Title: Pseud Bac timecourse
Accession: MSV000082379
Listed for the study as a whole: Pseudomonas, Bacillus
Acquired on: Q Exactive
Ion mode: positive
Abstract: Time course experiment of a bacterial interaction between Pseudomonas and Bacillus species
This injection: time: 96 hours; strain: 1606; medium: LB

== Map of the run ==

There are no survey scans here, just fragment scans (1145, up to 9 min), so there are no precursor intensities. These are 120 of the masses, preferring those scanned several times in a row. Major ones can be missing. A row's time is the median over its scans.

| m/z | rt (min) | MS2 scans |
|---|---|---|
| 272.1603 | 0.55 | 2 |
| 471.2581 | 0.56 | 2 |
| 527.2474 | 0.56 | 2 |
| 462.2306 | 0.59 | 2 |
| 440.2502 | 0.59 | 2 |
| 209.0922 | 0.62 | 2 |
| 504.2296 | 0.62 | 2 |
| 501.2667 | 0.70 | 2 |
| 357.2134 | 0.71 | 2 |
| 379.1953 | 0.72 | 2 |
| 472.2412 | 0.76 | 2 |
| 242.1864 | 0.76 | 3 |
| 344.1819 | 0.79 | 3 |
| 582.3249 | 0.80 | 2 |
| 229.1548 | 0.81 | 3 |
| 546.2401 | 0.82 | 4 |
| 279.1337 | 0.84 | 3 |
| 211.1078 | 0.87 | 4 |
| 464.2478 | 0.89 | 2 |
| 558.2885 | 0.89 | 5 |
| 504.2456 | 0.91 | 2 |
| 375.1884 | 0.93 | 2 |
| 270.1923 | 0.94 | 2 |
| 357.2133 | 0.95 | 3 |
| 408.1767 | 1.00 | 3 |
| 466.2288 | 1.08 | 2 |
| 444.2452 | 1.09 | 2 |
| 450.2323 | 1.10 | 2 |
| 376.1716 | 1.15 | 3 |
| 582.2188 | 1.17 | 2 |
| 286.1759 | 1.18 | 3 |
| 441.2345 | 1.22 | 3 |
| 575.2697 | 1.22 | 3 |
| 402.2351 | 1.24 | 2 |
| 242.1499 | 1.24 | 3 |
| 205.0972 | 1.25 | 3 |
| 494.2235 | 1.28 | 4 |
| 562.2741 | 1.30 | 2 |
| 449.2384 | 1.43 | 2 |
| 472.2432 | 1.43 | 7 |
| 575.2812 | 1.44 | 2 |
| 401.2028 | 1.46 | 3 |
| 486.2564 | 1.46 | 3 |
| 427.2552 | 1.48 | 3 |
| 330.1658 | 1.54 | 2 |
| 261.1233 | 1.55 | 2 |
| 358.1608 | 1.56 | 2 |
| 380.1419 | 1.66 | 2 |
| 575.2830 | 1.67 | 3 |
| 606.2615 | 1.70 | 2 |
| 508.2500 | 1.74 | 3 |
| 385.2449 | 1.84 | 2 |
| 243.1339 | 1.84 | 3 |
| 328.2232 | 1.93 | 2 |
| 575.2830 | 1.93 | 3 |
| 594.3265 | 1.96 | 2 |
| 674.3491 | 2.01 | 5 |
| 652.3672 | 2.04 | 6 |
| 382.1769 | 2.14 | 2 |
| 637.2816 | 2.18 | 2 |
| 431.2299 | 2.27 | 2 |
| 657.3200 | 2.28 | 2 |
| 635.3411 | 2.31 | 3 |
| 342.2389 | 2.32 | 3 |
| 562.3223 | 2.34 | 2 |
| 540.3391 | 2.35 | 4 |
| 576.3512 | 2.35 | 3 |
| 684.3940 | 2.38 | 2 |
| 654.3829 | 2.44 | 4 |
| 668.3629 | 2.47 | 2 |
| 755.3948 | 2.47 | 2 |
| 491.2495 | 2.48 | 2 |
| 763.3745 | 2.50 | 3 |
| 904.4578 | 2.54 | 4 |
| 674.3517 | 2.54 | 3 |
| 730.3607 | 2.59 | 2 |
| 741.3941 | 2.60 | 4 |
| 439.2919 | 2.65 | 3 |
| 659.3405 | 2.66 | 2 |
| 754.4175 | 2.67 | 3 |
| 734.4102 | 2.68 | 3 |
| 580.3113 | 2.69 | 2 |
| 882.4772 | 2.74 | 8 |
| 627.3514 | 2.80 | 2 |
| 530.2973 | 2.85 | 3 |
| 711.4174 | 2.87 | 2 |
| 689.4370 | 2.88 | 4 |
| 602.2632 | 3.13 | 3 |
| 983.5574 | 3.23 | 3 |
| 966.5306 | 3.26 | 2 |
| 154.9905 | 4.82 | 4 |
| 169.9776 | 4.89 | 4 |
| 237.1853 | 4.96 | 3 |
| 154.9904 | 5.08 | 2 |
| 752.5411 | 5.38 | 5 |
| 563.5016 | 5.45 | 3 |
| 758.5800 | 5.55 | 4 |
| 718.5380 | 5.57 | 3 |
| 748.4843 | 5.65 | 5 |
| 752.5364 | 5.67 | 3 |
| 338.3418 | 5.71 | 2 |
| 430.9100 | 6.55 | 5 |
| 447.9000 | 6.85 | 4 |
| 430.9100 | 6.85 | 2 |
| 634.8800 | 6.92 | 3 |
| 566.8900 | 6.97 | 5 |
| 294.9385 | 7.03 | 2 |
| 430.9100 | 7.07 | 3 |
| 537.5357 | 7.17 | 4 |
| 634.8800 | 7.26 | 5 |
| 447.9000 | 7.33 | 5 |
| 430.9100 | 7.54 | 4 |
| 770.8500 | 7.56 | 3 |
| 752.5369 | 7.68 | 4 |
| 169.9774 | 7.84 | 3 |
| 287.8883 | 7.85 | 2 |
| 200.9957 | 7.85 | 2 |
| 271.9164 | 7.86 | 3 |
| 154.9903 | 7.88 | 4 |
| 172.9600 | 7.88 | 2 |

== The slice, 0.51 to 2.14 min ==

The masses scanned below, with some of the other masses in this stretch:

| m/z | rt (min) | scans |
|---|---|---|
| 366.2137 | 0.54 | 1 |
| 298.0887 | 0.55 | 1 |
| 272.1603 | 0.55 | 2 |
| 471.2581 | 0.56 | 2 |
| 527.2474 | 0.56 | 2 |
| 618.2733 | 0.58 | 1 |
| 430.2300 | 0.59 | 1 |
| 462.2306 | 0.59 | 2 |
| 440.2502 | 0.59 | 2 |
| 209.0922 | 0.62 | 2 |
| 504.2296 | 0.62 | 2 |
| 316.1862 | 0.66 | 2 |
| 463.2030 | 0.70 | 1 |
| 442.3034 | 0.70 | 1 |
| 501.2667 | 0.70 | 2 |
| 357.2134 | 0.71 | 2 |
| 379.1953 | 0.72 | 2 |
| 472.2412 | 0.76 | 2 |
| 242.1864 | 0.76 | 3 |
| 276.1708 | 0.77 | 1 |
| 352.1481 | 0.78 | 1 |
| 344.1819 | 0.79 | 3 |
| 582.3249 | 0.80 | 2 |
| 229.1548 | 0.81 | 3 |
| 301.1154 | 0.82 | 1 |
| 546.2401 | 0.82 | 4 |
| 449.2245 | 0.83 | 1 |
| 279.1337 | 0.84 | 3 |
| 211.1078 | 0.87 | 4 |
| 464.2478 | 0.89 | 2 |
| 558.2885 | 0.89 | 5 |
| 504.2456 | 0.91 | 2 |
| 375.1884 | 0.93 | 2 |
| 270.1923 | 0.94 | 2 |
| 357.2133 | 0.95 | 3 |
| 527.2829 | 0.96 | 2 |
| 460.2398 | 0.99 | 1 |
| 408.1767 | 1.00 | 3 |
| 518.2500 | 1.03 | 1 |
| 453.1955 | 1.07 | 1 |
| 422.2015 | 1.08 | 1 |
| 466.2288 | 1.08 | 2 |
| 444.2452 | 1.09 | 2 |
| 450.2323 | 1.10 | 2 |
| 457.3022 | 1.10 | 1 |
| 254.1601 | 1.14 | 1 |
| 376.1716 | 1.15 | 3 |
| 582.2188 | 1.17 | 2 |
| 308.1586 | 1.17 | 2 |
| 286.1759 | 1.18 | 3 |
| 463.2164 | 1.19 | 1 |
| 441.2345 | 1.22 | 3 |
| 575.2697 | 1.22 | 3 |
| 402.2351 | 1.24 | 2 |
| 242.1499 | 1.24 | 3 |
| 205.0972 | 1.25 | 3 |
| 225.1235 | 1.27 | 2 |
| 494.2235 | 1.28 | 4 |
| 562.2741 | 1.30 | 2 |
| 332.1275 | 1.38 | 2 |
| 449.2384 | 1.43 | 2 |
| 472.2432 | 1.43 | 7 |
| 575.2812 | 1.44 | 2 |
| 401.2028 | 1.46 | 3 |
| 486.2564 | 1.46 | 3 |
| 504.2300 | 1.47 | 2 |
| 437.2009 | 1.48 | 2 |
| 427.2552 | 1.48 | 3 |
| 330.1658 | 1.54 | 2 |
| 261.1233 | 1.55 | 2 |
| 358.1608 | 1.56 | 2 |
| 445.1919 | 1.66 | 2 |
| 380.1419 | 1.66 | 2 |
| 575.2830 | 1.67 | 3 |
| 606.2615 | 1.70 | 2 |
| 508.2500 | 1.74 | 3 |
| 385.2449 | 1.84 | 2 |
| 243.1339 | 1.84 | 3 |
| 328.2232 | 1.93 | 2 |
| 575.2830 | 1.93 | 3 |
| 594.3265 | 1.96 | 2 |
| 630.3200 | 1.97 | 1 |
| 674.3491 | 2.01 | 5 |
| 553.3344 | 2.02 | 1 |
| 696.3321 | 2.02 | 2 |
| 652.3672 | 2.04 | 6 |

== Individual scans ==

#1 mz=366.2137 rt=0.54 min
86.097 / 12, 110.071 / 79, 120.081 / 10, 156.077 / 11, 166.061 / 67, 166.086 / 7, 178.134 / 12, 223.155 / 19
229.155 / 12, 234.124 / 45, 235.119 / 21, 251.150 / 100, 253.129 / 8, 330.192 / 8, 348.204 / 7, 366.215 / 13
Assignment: C17H28N5O4+; most likely C17H27N5O4 as [M+H]+. No structure assigned.
Annotated peaks:
- 86.097 C5H12N+
- 110.071 C5H8N3+
- 120.081 C8H10N+
- 156.077 C6H10N3O2+
- 166.061 C7H8N3O2+
- 166.086 C9H12NO2+
- 178.134 C10H16N3+
- 223.155 C11H19N4O+
- 229.155 C11H21N2O3+
- 234.124 C12H16N3O2+
- 235.119 C11H15N4O2+
- 251.150 C12H19N4O2+
- 253.129 C11H17N4O3+
- 330.192 C17H24N5O2+
- 348.204 C17H26N5O3+
- 366.215 C17H28N5O4+ precursor
Structure candidates for C17H27N5O4 [M+H]+, most likely first:
- CC(C)CC(N)C(=O)NC(Cc1cnc[nH]1)C(=O)N1CCCC1C(=O)O: 0.47
- CCC(C)C(N)C(=O)NC(Cc1cnc[nH]1)C(=O)N1CCCC1C(=O)O: 0.11
- something else: 0.42

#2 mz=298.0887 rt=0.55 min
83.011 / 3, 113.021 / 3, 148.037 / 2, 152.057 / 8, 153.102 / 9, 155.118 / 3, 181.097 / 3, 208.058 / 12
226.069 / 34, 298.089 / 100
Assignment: C11H17NNaO7+; most likely C11H17NO7 as [M+Na]+. No structure assigned.
Annotated peaks:
- 83.011 C2H4NaO2+
- 113.021 C3H6NaO3+
- 148.037 C6H7NNaO2+
- 208.058 C8H11NNaO4+
- 226.069 C8H13NNaO5+
- 298.089 C11H17NNaO7+ precursor
Structure candidates for C11H17NO7 [M+Na]+, most likely first:
- CC(O)=NC1C2OCC(O2)C(O)C1OC(C)C(=O)O: 0.48
- CC(=O)NC1C2COC(O2)C(O)C1OC(C)C(=O)O: 0.05
- something else: 0.47

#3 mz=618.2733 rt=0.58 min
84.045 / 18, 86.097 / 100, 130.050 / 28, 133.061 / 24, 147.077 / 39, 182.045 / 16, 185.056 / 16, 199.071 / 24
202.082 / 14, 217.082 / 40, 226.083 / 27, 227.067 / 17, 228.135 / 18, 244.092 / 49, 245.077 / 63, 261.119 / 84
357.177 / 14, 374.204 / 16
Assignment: C24H40N7O12+; most likely C24H39N7O12 as [M+H]+. No structure assigned.
Annotated peaks:
- 84.045 C4H6NO+
- 86.097 C5H12N+
- 130.050 C5H8NO3+
- 133.061 C4H9N2O3+
- 147.077 C5H11N2O3+
- 182.045 C8H8NO4+
- 185.056 C7H9N2O4+
- 199.071 C8H11N2O4+
- 202.082 C7H12N3O4+
- 217.082 C8H13N2O5+
- 226.083 C9H12N3O4+
- 227.067 C9H11N2O5+
- 228.135 C10H18N3O3+
- 244.092 C9H14N3O5+
- 245.077 C9H13N2O6+
- 261.119 C9H17N4O5+
- 357.177 C15H25N4O6+
- 374.204 C15H28N5O6+

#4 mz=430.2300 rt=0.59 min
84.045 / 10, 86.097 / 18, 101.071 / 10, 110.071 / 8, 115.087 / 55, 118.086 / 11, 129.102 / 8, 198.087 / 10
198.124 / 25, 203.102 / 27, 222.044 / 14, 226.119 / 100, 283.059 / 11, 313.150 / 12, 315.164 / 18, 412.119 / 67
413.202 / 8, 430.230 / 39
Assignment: C18H32N5O7+; most likely C18H31N5O7 as [M+H]+. No structure assigned.
Annotated peaks:
- 84.045 C4H6NO+
- 86.097 C5H12N+
- 101.071 C4H9N2O+
- 110.071 C5H8N3+
- 115.087 C5H11N2O+
- 118.086 C5H12NO2+
- 129.102 C6H13N2O+
- 198.087 C8H12N3O3+
- 198.124 C9H16N3O2+
- 203.102 C8H15N2O4+
- 226.119 C10H16N3O3+
- 313.150 C13H21N4O5+
- 413.202 C18H29N4O7+
- 430.230 C18H32N5O7+ precursor
Structure candidates for C18H31N5O7 [M+H]+, most likely first:
- CC(C)C(NC(=O)C(CO)NC(=O)C(CCC(N)=O)NC(=O)C1CCCN1)C(=O)O (in silico): 0.18
- something else: 0.82

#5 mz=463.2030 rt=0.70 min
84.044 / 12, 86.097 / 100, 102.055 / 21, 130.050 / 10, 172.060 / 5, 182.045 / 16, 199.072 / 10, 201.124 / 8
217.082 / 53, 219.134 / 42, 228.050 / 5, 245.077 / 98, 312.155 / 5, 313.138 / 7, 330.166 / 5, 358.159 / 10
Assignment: C18H31N4O10+; most likely C18H30N4O10 as [M+H]+. No structure assigned. Class: Polypeptides.
Annotated peaks:
- 84.044 C4H6NO+
- 86.097 C5H12N+
- 102.055 C4H8NO2+
- 130.050 C5H8NO3+
- 172.060 C7H10NO4+
- 182.045 C8H8NO4+
- 199.072 C8H11N2O4+
- 201.124 C9H17N2O3+
- 217.082 C8H13N2O5+
- 219.134 C9H19N2O4+
- 228.050 C9H10NO6+
- 245.077 C9H13N2O6+
- 312.155 C14H22N3O5+
- 313.138 C14H21N2O6+
- 330.166 C14H24N3O6+
Structure candidates for C18H30N4O10 [M+H]+, most likely first:
- CC(C)CC(NC(=O)C(CCC(=O)O)NC(=O)C(N)CC(=O)O)C(=O)NC(CO)C(=O)O (in silico): 0.06
- CCC(C)C(NC(=O)C(CCC(=O)O)NC(=O)C(N)CC(=O)O)C(=O)NC(CO)C(=O)O (in silico): 0.04
- something else: 0.90

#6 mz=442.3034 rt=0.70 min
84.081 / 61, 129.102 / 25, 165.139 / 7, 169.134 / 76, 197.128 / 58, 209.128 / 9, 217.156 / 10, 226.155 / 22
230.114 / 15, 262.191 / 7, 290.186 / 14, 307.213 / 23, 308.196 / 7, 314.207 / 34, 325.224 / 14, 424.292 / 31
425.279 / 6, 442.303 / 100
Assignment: C21H40N5O5+; most likely C21H39N5O5 as [M+H]+. No structure assigned.
Annotated peaks:
- 84.081 C5H10N+
- 129.102 C6H13N2O+
- 165.139 C10H17N2+
- 169.134 C9H17N2O+
- 197.128 C10H17N2O2+
- 209.128 C11H17N2O2+
- 217.156 C10H21N2O3+
- 226.155 C11H20N3O2+
- 230.114 C9H16N3O4+
- 262.191 C15H24N3O+
- 307.213 C16H27N4O2+
- 308.196 C16H26N3O3+
- 314.207 C15H28N3O4+
- 325.224 C16H29N4O3+
- 424.292 C21H38N5O4+
- 442.303 C21H40N5O5+ precursor
Structure candidates for C21H39N5O5 [M+H]+, most likely first:
- CC(C)C(NC(=O)C(NC(=O)C1CCCN1C(=O)C(N)CCCCN)C(C)C)C(=O)O (in silico): 0.16
- something else: 0.84

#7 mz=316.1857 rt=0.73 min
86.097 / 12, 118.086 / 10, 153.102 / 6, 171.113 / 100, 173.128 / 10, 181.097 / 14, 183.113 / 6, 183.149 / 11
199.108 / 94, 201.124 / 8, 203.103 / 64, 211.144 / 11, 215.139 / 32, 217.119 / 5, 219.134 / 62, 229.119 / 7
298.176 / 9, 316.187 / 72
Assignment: C14H26N3O5+; most likely C14H25N3O5 as [M+H]+. No structure assigned. Class: Carboxylic acids and derivatives.
Annotated peaks:
- 86.097 C5H12N+
- 118.086 C5H12NO2+
- 153.102 C8H13N2O+
- 171.113 C8H15N2O2+
- 173.128 C8H17N2O2+
- 181.097 C9H13N2O2+
- 183.113 C9H15N2O2+
- 183.149 C10H19N2O+
- 199.108 C9H15N2O3+
- 201.124 C9H17N2O3+
- 203.103 C8H15N2O4+
- 211.144 C11H19N2O2+
- 215.139 C10H19N2O3+
- 217.119 C9H17N2O4+
- 219.134 C9H19N2O4+
- 229.119 C10H17N2O4+
- 298.176 C14H24N3O4+
- 316.187 C14H26N3O5+ precursor
Structure candidates for C14H25N3O5 [M+H]+, most likely first:
- Pro-Thr-Val, CC(C)C(NC(=O)C(NC(=O)C1CCCN1)C(C)O)C(=O)O: 0.45
- something else: 0.55

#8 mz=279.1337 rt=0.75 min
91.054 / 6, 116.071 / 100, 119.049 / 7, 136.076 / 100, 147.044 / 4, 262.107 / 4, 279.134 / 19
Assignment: Level 2: tyrosyl-proline | C14H18N2O4 | [M+H]+ | NC(Cc1ccc(O)cc1)C(=O)N1CCCC1C(=O)O. Class: Organic acids and derivatives / Carboxylic acids and derivatives.
Annotated peaks:
- 91.054 C7H7+ benzyl/tropylium
- 116.071 C5H10NO2+ (*N1CCCC1C(=O)O)
- 119.049 C8H7O+
- 136.076 C8H10NO+ tyrosine immonium
- 147.044 C9H7O2+
- 262.107 C14H16NO4+
- 279.134 C14H19N2O4+ precursor

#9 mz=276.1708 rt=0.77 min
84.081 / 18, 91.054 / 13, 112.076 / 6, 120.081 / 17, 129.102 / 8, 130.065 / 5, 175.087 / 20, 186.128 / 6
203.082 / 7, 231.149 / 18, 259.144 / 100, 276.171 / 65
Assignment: Composition C15H22N3O2+; not identified further. Class: Carboxylic acids and derivatives.
Annotated peaks:
- 84.081 C5H10N+
- 91.054 C7H7+
- 112.076 C6H10NO+
- 120.081 C8H10N+
- 129.102 C6H13N2O+
- 130.065 C9H8N+
- 175.087 C10H11N2O+
- 186.128 C13H16N+
- 203.082 C11H11N2O2+
- 231.149 C14H19N2O+
- 259.144 C15H19N2O2+
- 276.171 C15H22N3O2+ precursor
Structure candidates for C15H21N3O2 [M+H]+, most likely first:
- 3-(4-aminobutyl)-6-benzylpiperazine-2,5-dione, NCCCCC1NC(=O)C(Cc2ccccc2)NC1=O: 0.41
- something else: 0.59

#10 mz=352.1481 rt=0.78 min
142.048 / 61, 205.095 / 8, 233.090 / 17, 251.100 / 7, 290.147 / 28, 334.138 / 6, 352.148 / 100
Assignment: C14H23N3NaO6+; most likely C14H23N3O6 as [M+Na]+. No structure assigned.
Annotated peaks:
- 142.048 C4H9NNaO3+
- 205.095 C9H14N2NaO2+
- 233.090 C10H14N2NaO3+
- 251.100 C10H16N2NaO4+
- 290.147 C13H21N3NaO3+
- 334.138 C14H21N3NaO5+
- 352.148 C14H23N3NaO6+ precursor

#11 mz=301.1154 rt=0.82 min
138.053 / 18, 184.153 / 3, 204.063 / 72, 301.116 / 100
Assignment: Appears at about the same time as scan 8, and together they fit one molecule, C14H18N2O4, as [M+H]+ there and [M+Na]+ here. So this ion is probably C14H18N2NaO4+.
Annotated peaks:
- 138.053 C5H9NNaO2+
- 204.063 C9H11NNaO3+
- 301.116 C14H18N2NaO4+ precursor
Structure candidates for C14H18N2O4 [M+Na]+, most likely first:
- tyrosyl-proline, NC(Cc1ccc(O)cc1)C(=O)N1CCCC1C(=O)O: 0.11
- prolyltyrosine, O=C(O)C(Cc1ccc(O)cc1)NC(=O)C1CCCN1: 0.08
- something else: 0.81

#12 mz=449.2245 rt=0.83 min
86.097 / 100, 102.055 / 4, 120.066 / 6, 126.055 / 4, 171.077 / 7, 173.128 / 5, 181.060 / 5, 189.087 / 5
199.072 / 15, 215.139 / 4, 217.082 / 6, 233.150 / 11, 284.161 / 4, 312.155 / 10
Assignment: C18H33N4O9+; most likely C18H32N4O9 as [M+H]+. No structure assigned. Class: Polypeptides.
Annotated peaks:
- 86.097 C5H12N+
- 102.055 C4H8NO2+
- 120.066 C4H10NO3+
- 126.055 C6H8NO2+
- 171.077 C7H11N2O3+
- 173.128 C8H17N2O2+
- 181.060 C8H9N2O3+
- 189.087 C7H13N2O4+
- 199.072 C8H11N2O4+
- 215.139 C10H19N2O3+
- 217.082 C8H13N2O5+
- 233.150 C10H21N2O4+
- 284.161 C13H22N3O4+
- 312.155 C14H22N3O5+
Structure candidates for C18H32N4O9 [M+H]+, most likely first:
- CCC(C)C(NC(=O)C(CO)NC(=O)C(N)CCC(=O)O)C(=O)NC(C(=O)O)C(C)O (in silico): 0.09
- CC(C)CC(NC(=O)C(CO)NC(=O)C(N)CCC(=O)O)C(=O)NC(C(=O)O)C(C)O (in silico): 0.03
- something else: 0.88

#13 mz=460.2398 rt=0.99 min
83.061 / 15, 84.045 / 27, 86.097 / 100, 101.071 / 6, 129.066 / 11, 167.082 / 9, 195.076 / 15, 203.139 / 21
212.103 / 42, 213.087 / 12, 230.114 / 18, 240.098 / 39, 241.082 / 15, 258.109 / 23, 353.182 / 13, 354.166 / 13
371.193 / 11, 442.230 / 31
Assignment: C19H34N5O8+; most likely C19H33N5O8 as [M+H]+. No structure assigned. Class: Polypeptides.
Annotated peaks:
- 83.061 C4H7N2+
- 84.045 C4H6NO+
- 86.097 C5H12N+
- 101.071 C4H9N2O+
- 129.066 C5H9N2O2+
- 167.082 C8H11N2O2+
- 195.076 C9H11N2O3+
- 203.139 C9H19N2O3+
- 212.103 C9H14N3O3+
- 213.087 C9H13N2O4+
- 230.114 C9H16N3O4+
- 240.098 C10H14N3O4+
- 241.082 C10H13N2O5+
- 258.109 C10H16N3O5+
- 353.182 C16H25N4O5+
- 354.166 C16H24N3O6+
- 371.193 C16H27N4O6+
- 442.230 C19H32N5O7+

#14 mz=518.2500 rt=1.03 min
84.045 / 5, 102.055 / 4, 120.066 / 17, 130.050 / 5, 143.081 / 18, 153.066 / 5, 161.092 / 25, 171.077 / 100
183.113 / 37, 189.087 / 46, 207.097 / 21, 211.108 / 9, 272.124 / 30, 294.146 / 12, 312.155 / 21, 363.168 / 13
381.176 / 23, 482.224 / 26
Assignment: Small ions: 171.077 C7H11N2O3+, 161.092 C6H13N2O3+, 143.081 C6H11N2O2+, 120.066 C4H10NO3+, 84.045 C4H6NO+.

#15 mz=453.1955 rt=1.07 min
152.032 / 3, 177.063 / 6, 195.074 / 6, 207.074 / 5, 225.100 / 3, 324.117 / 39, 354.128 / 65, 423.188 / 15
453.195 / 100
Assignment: C18H30N4NaO8+; most likely C18H30N4O8 as [M+Na]+. No structure assigned. Class: Polypeptides. Another ion of the same compound would help confirm this.
Annotated peaks:
- 152.032 C5H7NNaO3+
- 195.074 C7H12N2NaO3+
- 207.074 C8H12N2NaO3+
- 225.100 C12H14N2NaO+
- 324.117 C12H19N3NaO6+
- 354.128 C13H21N3NaO7+
- 453.195 C18H30N4NaO8+ precursor

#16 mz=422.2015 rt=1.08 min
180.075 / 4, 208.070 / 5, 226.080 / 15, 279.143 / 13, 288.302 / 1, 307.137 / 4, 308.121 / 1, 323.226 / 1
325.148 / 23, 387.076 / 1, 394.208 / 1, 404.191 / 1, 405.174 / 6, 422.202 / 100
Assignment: C17H29N5NaO6+; most likely C17H29N5O6 as [M+Na]+. No structure assigned. Class: Carboxylic acids and derivatives.
Annotated peaks:
- 180.075 C6H11N3NaO2+
- 208.070 C7H11N3NaO3+
- 226.080 C7H13N3NaO4+
- 279.143 C11H20N4NaO3+
- 307.137 C12H20N4NaO4+
- 308.121 C12H19N3NaO5+
- 325.148 C12H22N4NaO5+
- 394.208 C16H29N5NaO5+
- 404.191 C17H27N5NaO5+
- 405.174 C17H26N4NaO6+
- 422.202 C17H29N5NaO6+ precursor
Structure candidates for C17H29N5O6 [M+Na]+, most likely first:
- CC(C)C(NC(=O)C(CCC(N)=O)NC(=O)CN)C(=O)N1CCCC1C(=O)O: 0.08
- CC(NC(=O)C(N)CC(N)=O)C(=O)NC(C(=O)N1CCCC1C(=O)O)C(C)C (in silico): 0.05
- CC(C)C(NC(=O)CNC(=O)C(N)CCC(N)=O)C(=O)N1CCCC1C(=O)O (in silico): 0.03
- something else: 0.84

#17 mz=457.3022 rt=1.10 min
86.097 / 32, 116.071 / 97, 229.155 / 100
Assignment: Composition C22H41N4O6+; not identified further. Class: Carboxylic acids and derivatives.
Annotated peaks:
- 86.097 C5H12N+
- 116.071 C5H10NO2+
- 229.155 C11H21N2O3+

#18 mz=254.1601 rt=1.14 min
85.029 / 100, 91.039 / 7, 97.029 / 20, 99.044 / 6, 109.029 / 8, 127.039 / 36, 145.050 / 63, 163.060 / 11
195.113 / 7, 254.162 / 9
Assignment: C10H24NO6+; most likely C10H20O6 as [M+NH4]+. No structure assigned.
Annotated peaks:
- 85.029 C4H5O2+
- 91.039 C3H7O3+
- 97.029 C5H5O2+
- 99.044 C5H7O2+
- 109.029 C6H5O2+
- 127.039 C6H7O3+
- 254.162 C10H24NO6+ precursor
Structure candidates for C10H20O6 [M+NH4]+, most likely first:
- Butyl-a-glucopyranoside, CCCCOC1OC(CO)C(O)C(O)C1O: 0.29
- 2-butan-2-yloxy-6-(hydroxymethyl)oxane-3,4,5-triol, CCC(C)OC1OC(CO)C(O)C(O)C1O: 0.09
- 2-(hydroxymethyl)-6-(2-methylpropoxy)oxane-3,4,5-triol, CC(C)COC1OC(CO)C(O)C(O)C1O: 0.07
- n-butyl-beta-d-fructopyranoside, CCCCOC1(CO)OCC(O)C(O)C1O: 0.03
- something else: 0.52

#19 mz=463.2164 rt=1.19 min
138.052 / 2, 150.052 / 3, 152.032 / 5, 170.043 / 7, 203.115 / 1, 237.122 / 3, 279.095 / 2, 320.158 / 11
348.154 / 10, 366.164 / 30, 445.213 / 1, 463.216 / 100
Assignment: C20H32N4NaO7+; most likely C20H32N4O7 as [M+Na]+. No structure assigned. Class: Polypeptides.
Annotated peaks:
- 138.052 C5H9NNaO2+
- 150.052 C6H9NNaO2+
- 152.032 C5H7NNaO3+
- 170.043 C5H9NNaO4+
- 203.115 C10H16N2NaO+
- 237.122 C10H18N2NaO3+
- 279.095 C11H16N2NaO5+
- 320.158 C14H23N3NaO4+
- 348.154 C15H23N3NaO5+
- 366.164 C15H25N3NaO6+
- 463.216 C20H32N4NaO7+ precursor
Structure candidates for C20H32N4O7 [M+Na]+, most likely first:
- CC(C)C(NC(=O)C1CCCN1)C(=O)NC(CCC(=O)O)C(=O)N1CCCC1C(=O)O (in silico): 0.16
- something else: 0.84

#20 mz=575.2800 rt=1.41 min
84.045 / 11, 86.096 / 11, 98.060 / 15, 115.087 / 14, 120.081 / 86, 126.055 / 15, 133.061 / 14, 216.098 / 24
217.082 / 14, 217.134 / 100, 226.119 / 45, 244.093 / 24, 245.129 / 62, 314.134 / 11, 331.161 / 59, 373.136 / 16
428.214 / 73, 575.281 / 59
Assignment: [M+H]+ of C27H38N6O8; probably NC(=O)CCC(NC(=O)C1CCCN1C(=O)C1CCCN1C(=O)C(N)Cc1ccccc1)C(=O)NC(CO)C(=O)O or a near isomer. Class: Polypeptides.
Annotated peaks:
- 84.045 C4H6NO+
- 86.096 C5H12N+
- 98.060 C5H8NO+
- 115.087 C5H11N2O+
- 120.081 C8H10N+
- 126.055 C6H8NO2+
- 133.061 C4H9N2O3+
- 216.098 C8H14N3O4+
- 217.082 C8H13N2O5+
- 217.134 C13H17N2O+
- 226.119 C10H16N3O3+
- 244.093 C9H14N3O5+
- 245.129 C14H17N2O2+
- 314.134 C13H20N3O6+
- 331.161 C13H23N4O6+
- 373.136 C14H21N4O8+
- 428.214 C18H30N5O7+
- 575.281 C27H39N6O8+ precursor

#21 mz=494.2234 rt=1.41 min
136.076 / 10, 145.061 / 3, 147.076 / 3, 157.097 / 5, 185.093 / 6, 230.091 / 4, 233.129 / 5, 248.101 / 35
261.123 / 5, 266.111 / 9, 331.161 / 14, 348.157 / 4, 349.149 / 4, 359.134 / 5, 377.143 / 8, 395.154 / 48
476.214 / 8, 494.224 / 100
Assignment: C20H33N5NaO8+; most likely C20H33N5O8 as [M+Na]+. No structure assigned. A better scan would help confirm this.
Annotated peaks:
- 136.076 C8H10NO+
- 145.061 C5H9N2O3+
- 147.076 C5H11N2O3+
- 157.097 C7H13N2O2+
- 230.091 C10H13N3NaO2+
- 233.129 C13H17N2O2+
- 248.101 C10H15N3NaO3+
- 261.123 C14H17N2O3+
- 331.161 C13H23N4O6+
- 349.149 C14H22N4NaO5+
- 359.134 C15H20N4NaO5+
- 377.143 C15H22N4NaO6+
- 395.154 C15H24N4NaO7+
- 476.214 C20H31N5NaO7+
- 494.224 C20H33N5NaO8+ precursor

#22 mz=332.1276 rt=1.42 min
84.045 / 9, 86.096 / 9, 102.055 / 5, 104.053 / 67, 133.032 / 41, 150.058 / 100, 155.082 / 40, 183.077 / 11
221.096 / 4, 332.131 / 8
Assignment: Tentatively Glu-Ala-Met, CSCCC(NC(=O)C(C)NC(=O)C(N)CCC(=O)O)C(=O)O or a related isomer (C13H23N3O6S, [M+H-H2O]+).
Annotated peaks:
- 84.045 C4H6NO+
- 86.096 C5H12N+
- 102.055 C4H8NO2+
- 104.053 C4H10NS+
- 133.032 C5H9O2S+
- 150.058 C5H12NO2S+
- 155.082 C7H11N2O2+
- 183.077 C8H11N2O3+
- 221.096 C8H17N2O3S+
- 332.131 C13H22N3O5S+ precursor
Structure candidates, most likely first:
- Glu-Ala-Met, CSCCC(NC(=O)C(C)NC(=O)C(N)CCC(=O)O)C(=O)O as [M+H-H2O]+: 0.29
- CSCCC(NC(=O)C(C)NC(=O)C1CCC(=O)N1)C(=O)O as [M+H]+ (in silico): 0.10
- something else: 0.61

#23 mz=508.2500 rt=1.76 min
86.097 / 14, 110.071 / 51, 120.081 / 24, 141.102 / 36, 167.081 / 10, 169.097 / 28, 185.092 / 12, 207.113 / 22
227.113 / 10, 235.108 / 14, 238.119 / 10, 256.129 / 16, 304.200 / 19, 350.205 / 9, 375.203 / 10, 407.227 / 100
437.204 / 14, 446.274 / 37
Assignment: C22H34N7O7+; most likely C22H33N7O7 as [M+H]+. No structure assigned. A better scan would help confirm this.
Annotated peaks:
- 86.097 C5H12N+
- 110.071 C5H8N3+
- 120.081 C8H10N+
- 141.102 C7H13N2O+
- 167.081 C8H11N2O2+
- 169.097 C8H13N2O2+
- 185.092 C8H13N2O3+
- 207.113 C11H15N2O2+
- 235.108 C12H15N2O3+
- 238.119 C11H16N3O3+
- 256.129 C11H18N3O4+
- 375.203 C19H27N4O4+
- 437.204 C20H29N4O7+
Structure candidates for C22H33N7O7 [M+H]+, most likely first:
- CCC(C)C(NC(=O)CNC(=O)C1CCC(=O)N1)C(=O)NC(Cc1cnc[nH]1)C(=O)NC(C)C(=O)O (in silico): 0.17
- something else: 0.83

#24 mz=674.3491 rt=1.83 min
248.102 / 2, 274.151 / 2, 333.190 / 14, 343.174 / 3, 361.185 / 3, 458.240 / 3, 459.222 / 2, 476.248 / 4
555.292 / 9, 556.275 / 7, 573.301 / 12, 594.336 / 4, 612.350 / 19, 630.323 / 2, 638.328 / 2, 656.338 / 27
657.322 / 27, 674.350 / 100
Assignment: Best ion formula, uncertain: C30H49N7NaO9+.
Annotated peaks:
- 274.151 C10H20N5O4+
- 573.301 C26H42N6NaO7+
- 612.350 C29H47N7NaO6+
- 656.338 C30H47N7NaO8+
- 657.322 C30H46N6NaO9+
- 674.350 C30H49N7NaO9+ precursor

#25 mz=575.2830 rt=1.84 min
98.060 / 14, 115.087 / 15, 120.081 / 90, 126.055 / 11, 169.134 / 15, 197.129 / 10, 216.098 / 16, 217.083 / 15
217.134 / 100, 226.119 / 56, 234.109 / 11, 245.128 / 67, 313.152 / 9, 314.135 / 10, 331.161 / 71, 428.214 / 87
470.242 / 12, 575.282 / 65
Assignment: [M+H]+ of C27H38N6O8; probably NC(=O)CCC(NC(=O)C1CCCN1C(=O)C1CCCN1C(=O)C(N)Cc1ccccc1)C(=O)NC(CO)C(=O)O or a near isomer. Class: Polypeptides.
Annotated peaks:
- 98.060 C5H8NO+
- 115.087 C5H11N2O+
- 120.081 C8H10N+
- 126.055 C6H8NO2+
- 169.134 C9H17N2O+
- 197.129 C10H17N2O2+
- 216.098 C8H14N3O4+
- 217.134 C13H17N2O+
- 226.119 C10H16N3O3+
- 234.109 C8H16N3O5+
- 245.128 C14H17N2O2+
- 313.152 C13H21N4O5+
- 314.135 C13H20N3O6+
- 331.161 C13H23N4O6+
- 428.214 C18H30N5O7+
- 575.282 C27H39N6O8+ precursor

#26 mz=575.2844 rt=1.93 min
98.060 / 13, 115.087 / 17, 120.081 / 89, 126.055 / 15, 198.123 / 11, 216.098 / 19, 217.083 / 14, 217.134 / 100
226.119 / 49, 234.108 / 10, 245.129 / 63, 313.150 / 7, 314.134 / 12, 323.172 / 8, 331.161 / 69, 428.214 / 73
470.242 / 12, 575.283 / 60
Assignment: [M+H]+ of C27H38N6O8; probably NC(=O)CCC(NC(=O)C1CCCN1C(=O)C1CCCN1C(=O)C(N)Cc1ccccc1)C(=O)NC(CO)C(=O)O or a near isomer. Class: Polypeptides.
Annotated peaks:
- 98.060 C5H8NO+
- 115.087 C5H11N2O+
- 120.081 C8H10N+
- 126.055 C6H8NO2+
- 198.123 C9H16N3O2+
- 216.098 C8H14N3O4+
- 217.134 C13H17N2O+
- 226.119 C10H16N3O3+
- 234.108 C8H16N3O5+
- 245.129 C14H17N2O2+
- 313.150 C13H21N4O5+
- 314.134 C13H20N3O6+
- 323.172 C15H23N4O4+
- 331.161 C13H23N4O6+
- 428.214 C18H30N5O7+
- 575.283 C27H39N6O8+ precursor

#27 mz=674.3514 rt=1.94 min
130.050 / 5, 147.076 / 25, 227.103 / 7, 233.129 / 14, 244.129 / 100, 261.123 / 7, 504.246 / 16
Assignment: C30H49N7NaO9+; most likely C30H49N7O9 as [M+Na]+. No structure assigned. Class: Polypeptides. Another ion of the same compound would help confirm this.
Annotated peaks:
- 130.050 C5H8NO3+
- 147.076 C5H11N2O3+
- 233.129 C13H17N2O2+
- 261.123 C14H17N2O3+

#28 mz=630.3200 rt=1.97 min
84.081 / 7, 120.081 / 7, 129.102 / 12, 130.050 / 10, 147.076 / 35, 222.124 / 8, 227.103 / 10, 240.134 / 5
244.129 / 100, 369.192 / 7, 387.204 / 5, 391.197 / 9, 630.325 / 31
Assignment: Small ions: 147.076 C5H11N2O3+, 130.050 C5H8NO3+, 129.102 C6H13N2O+, 120.081 C8H10N+, 84.081 C5H10N+.

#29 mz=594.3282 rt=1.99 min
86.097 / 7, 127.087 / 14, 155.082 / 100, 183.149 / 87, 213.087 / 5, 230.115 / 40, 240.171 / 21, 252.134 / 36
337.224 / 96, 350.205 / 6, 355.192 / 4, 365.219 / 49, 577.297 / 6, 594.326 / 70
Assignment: Tentatively CCC(C)C(NC(=O)C1CCCN1C(=O)CNC(=O)C1CCCN1)C(=O)N1CCCC1C(=O)NC(CC(N)=O)C(=O)O or a related isomer (C27H43N7O8, [M+H]+).
Annotated peaks:
- 86.097 C5H12N+
- 127.087 C6H11N2O+
- 155.082 C7H11N2O2+
- 183.149 C10H19N2O+
- 213.087 C9H13N2O4+
- 230.115 C10H12N7+
- 240.171 C12H22N3O2+
- 252.134 C12H18N3O3+
- 355.192 C11H27N6O7+
- 365.219 C18H29N4O4+
- 577.297 C27H41N6O8+
- 594.326 C27H44N7O8+ precursor

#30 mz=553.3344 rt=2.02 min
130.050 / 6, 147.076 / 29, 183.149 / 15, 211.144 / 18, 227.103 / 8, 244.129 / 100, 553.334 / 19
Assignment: Tentatively CC(C)CC(N)C(=O)N1CCCC1C(=O)NC(C(=O)N1CCCC1C(=O)NC(CCC(N)=O)C(=O)O)C(C)C or a related isomer (C26H44N6O7, [M+H]+).
Annotated peaks:
- 130.050 C5H8NO3+
- 147.076 C5H11N2O3+
- 183.149 C10H19N2O+
- 211.144 C11H19N2O2+
- 227.103 C10H15N2O4+
- 244.129 C10H18N3O4+
- 553.334 C26H45N6O7+ precursor

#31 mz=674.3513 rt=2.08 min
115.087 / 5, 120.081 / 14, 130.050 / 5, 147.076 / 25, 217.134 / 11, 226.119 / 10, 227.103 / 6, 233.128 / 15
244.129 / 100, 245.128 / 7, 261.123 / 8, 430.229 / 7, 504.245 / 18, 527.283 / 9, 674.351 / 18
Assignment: Tentatively CC(N)C(=O)NC(C(=O)N1CCCC1C(=O)NC(Cc1ccc(O)cc1)C(=O)N1CCCC1C(=O)NC(CCC(N)=O)C(=O)O)C(C)C or a related isomer (C32H47N7O9, [M+H]+).
Annotated peaks:
- 115.087 C5H11N2O+
- 120.081 C8H10N+
- 130.050 C5H8NO3+
- 147.076 C5H11N2O3+
- 217.134 C13H17N2O+
- 226.119 C10H16N3O3+
- 233.128 C13H17N2O2+
- 244.129 C10H18N3O4+
- 245.128 C14H17N2O2+
- 261.123 C14H17N2O3+
- 430.229 C18H32N5O7+
- 504.245 C24H34N5O7+
- 527.283 C23H39N6O8+
- 674.351 C32H48N7O9+ precursor

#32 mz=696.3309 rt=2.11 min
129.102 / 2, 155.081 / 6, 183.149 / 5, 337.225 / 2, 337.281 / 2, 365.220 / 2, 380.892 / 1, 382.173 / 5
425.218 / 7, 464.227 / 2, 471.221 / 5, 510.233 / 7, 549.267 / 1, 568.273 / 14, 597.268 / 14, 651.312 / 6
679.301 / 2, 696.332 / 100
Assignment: Appears at about the same time as scan 31, and together they fit one molecule, C32H47N7O9, as [M+H]+ there and [M+Na]+ here. That would make the ion C32H47N7NaO9+.
Annotated peaks:
- 129.102 C6H13N2O+
- 155.081 C7H11N2O2+
- 183.149 C10H19N2O+
- 337.281 C15H37N4O4+
- 597.268 C29H37N6O8+
- 651.312 C31H44N6NaO8+
- 696.332 C32H47N7NaO9+ precursor
Structure candidates for C32H47N7O9 [M+Na]+, most likely first:
- CC(N)C(=O)NC(C(=O)N1CCCC1C(=O)NC(Cc1ccc(O)cc1)C(=O)N1CCCC1C(=O)NC(CCC(N)=O)C(=O)O)C(C)C: 0.35
- CC(=O)NCCCCC(N)C(=O)N1CCCC1C(=O)NC(Cc1ccc(O)cc1)C(=O)N1CCCC1C(=O)NC(CCC(N)=O)C(=O)O (in silico): 0.04
- something else: 0.61

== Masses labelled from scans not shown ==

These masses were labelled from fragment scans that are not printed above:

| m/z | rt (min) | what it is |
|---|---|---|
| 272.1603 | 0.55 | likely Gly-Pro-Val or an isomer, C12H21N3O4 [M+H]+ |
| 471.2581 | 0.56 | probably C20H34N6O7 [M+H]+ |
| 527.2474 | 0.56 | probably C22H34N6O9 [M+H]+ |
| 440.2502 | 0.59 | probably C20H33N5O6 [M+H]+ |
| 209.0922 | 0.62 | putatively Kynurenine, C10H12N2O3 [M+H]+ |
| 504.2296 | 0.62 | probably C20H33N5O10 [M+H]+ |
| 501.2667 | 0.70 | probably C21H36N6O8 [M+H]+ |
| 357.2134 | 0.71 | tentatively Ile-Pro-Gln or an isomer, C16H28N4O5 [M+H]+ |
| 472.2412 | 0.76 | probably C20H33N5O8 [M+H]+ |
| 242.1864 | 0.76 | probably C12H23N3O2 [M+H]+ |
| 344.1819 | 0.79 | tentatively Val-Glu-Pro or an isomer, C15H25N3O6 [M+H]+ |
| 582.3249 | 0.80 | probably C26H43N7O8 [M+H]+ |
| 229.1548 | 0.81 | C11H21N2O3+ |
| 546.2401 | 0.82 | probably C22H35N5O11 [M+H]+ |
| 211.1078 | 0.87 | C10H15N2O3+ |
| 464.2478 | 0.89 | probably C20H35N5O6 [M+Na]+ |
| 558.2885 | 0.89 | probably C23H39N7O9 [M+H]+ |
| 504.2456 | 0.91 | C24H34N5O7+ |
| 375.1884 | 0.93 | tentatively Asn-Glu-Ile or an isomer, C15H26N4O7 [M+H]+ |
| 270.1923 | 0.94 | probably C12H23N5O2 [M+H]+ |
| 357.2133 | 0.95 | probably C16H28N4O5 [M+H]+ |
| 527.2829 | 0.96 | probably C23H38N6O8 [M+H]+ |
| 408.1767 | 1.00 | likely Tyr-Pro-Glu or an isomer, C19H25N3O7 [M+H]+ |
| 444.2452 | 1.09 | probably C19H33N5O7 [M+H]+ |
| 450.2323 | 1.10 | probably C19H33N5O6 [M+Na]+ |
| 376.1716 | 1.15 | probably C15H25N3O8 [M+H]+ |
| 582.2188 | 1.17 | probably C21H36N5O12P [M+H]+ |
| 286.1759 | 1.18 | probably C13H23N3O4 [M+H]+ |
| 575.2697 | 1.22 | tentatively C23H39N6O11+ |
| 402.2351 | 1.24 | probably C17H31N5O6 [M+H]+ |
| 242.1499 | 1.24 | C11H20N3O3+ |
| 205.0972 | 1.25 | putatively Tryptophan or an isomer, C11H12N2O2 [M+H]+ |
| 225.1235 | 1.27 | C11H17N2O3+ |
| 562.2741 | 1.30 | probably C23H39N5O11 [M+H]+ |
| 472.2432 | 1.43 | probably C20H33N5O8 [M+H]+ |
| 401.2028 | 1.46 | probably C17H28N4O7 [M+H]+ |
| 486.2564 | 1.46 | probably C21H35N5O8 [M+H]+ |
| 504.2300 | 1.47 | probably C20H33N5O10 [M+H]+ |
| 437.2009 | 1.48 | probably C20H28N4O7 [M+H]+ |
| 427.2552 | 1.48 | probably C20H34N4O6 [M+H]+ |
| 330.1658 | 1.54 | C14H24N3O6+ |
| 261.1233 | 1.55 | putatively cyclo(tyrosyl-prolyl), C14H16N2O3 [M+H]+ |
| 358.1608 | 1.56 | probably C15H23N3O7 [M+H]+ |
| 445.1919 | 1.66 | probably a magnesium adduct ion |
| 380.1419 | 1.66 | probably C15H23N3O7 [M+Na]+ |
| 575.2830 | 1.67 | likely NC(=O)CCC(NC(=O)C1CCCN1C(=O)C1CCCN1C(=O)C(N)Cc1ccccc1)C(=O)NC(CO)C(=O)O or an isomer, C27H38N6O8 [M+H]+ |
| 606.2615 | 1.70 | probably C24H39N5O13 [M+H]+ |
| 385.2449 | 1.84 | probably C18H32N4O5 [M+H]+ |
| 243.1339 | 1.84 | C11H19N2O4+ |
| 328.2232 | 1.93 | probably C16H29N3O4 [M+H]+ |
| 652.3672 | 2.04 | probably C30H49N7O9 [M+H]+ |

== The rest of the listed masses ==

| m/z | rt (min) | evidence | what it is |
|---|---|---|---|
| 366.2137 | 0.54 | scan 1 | probably C17H27N5O4 [M+H]+ |
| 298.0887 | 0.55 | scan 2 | probably C11H17NO7 [M+Na]+ |
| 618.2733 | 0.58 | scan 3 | probably C24H39N7O12 [M+H]+ |
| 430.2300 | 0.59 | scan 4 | probably C18H31N5O7 [M+H]+ |
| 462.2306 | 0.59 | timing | probably [M+Na]+ of the molecule that gives 440.2502 (C20H33N5O6) |
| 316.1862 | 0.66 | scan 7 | probably C14H25N3O5 [M+H]+ |
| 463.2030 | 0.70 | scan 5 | probably C18H30N4O10 [M+H]+ |
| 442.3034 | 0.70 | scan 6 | probably C21H39N5O5 [M+H]+ |
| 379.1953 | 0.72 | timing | probably [M+Na]+ of the molecule that gives 357.2134 (tentatively Ile-Pro-Gln or an isomer) |
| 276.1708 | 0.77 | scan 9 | C15H22N3O2+ |
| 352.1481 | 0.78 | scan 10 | probably C14H23N3O6 [M+Na]+ |
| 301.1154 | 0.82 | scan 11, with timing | probably [M+Na]+ of the molecule that gives 279.1337 (putatively tyrosyl-proline) |
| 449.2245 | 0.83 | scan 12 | probably C18H32N4O9 [M+H]+ |
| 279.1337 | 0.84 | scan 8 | putatively tyrosyl-proline, C14H18N2O4 [M+H]+ |
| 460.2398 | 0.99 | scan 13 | probably C19H33N5O8 [M+H]+ |
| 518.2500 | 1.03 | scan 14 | no label |
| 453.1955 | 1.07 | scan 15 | probably C18H30N4O8 [M+Na]+ |
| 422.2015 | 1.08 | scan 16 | probably C17H29N5O6 [M+Na]+ |
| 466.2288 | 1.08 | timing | probably [M+Na]+ of the molecule that gives 444.2452 (C19H33N5O7) |
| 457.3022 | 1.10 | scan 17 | C22H41N4O6+ |
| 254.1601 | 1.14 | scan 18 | probably C10H20O6 [M+NH4]+ |
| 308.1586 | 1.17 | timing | probably [M+Na]+ of the molecule that gives 286.1759 (C13H23N3O4) |
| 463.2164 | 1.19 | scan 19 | probably C20H32N4O7 [M+Na]+ |
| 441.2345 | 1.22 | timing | probably [M+H]+ of the molecule that gives 463.2164 (C20H32N4O7) |
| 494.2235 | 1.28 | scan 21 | probably C20H33N5O8 [M+Na]+ |
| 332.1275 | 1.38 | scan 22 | tentatively Glu-Ala-Met or an isomer, C13H23N3O6S [M+H-H2O]+ |
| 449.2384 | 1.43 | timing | probably [M+Na]+ of the molecule that gives 427.2552 (C20H34N4O6) |
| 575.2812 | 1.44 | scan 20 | likely NC(=O)CCC(NC(=O)C1CCCN1C(=O)C1CCCN1C(=O)C(N)Cc1ccccc1)C(=O)NC(CO)C(=O)O or an isomer, C27H38N6O8 [M+H]+ |
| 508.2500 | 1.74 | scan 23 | probably C22H33N7O7 [M+H]+ |
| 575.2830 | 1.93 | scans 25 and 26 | likely NC(=O)CCC(NC(=O)C1CCCN1C(=O)C1CCCN1C(=O)C(N)Cc1ccccc1)C(=O)NC(CO)C(=O)O or an isomer, C27H38N6O8 [M+H]+ |
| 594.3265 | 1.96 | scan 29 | tentatively CCC(C)C(NC(=O)C1CCCN1C(=O)CNC(=O)C1CCCN1)C(=O)N1CCCC1C(=O)NC(CC(N)=O)C(=O)O or an isomer, C27H43N7O8 [M+H]+ |
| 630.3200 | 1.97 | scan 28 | no label |
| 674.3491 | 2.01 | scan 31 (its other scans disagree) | tentatively CC(N)C(=O)NC(C(=O)N1CCCC1C(=O)NC(Cc1ccc(O)cc1)C(=O)N1CCCC1C(=O)NC(CCC(N)=O)C(=O)O)C(C)C or an isomer, C32H47N7O9 [M+H]+ |
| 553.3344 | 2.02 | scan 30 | tentatively CC(C)CC(N)C(=O)N1CCCC1C(=O)NC(C(=O)N1CCCC1C(=O)NC(CCC(N)=O)C(=O)O)C(C)C or an isomer, C26H44N6O7 [M+H]+ |
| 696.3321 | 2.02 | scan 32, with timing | probably [M+Na]+ of the molecule that gives 674.3491 (C32H47N7O9) |

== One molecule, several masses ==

- At 0.59 min, 2 masses probably come from one molecule, C20H33N5O6: 440.2502 [M+H]+ and 462.2306 [M+Na]+.
- At 0.71 min, 2 masses probably come from one molecule, tentatively Ile-Pro-Gln or an isomer (C16H28N4O5): 357.2134 [M+H]+ and 379.1953 [M+Na]+.
- At 0.84 min, 2 masses probably come from one molecule, putatively tyrosyl-proline (C14H18N2O4): 279.1337 [M+H]+ and 301.1154 [M+Na]+.
- At 1.09 min, 2 masses probably come from one molecule, C19H33N5O7: 444.2452 [M+H]+ and 466.2288 [M+Na]+.
- At 1.18 min, 2 masses probably come from one molecule, C13H23N3O4: 286.1759 [M+H]+ and 308.1586 [M+Na]+.
- At 1.19 min, 2 masses probably come from one molecule, C20H32N4O7: 463.2164 [M+Na]+ and 441.2345 [M+H]+.
- At 1.48 min, 2 masses probably come from one molecule, C20H34N4O6: 427.2552 [M+H]+ and 449.2384 [M+Na]+.
- At 2.01 min, 2 masses probably come from one molecule, tentatively CC(N)C(=O)NC(C(=O)N1CCCC1C(=O)NC(Cc1ccc(O)cc1)C(=O)N1CCCC1C(=O)NC(CCC(N)=O)C(=O)O)C(C)C or an isomer (C32H47N7O9): 674.3491 [M+H]+ and 696.3321 [M+Na]+.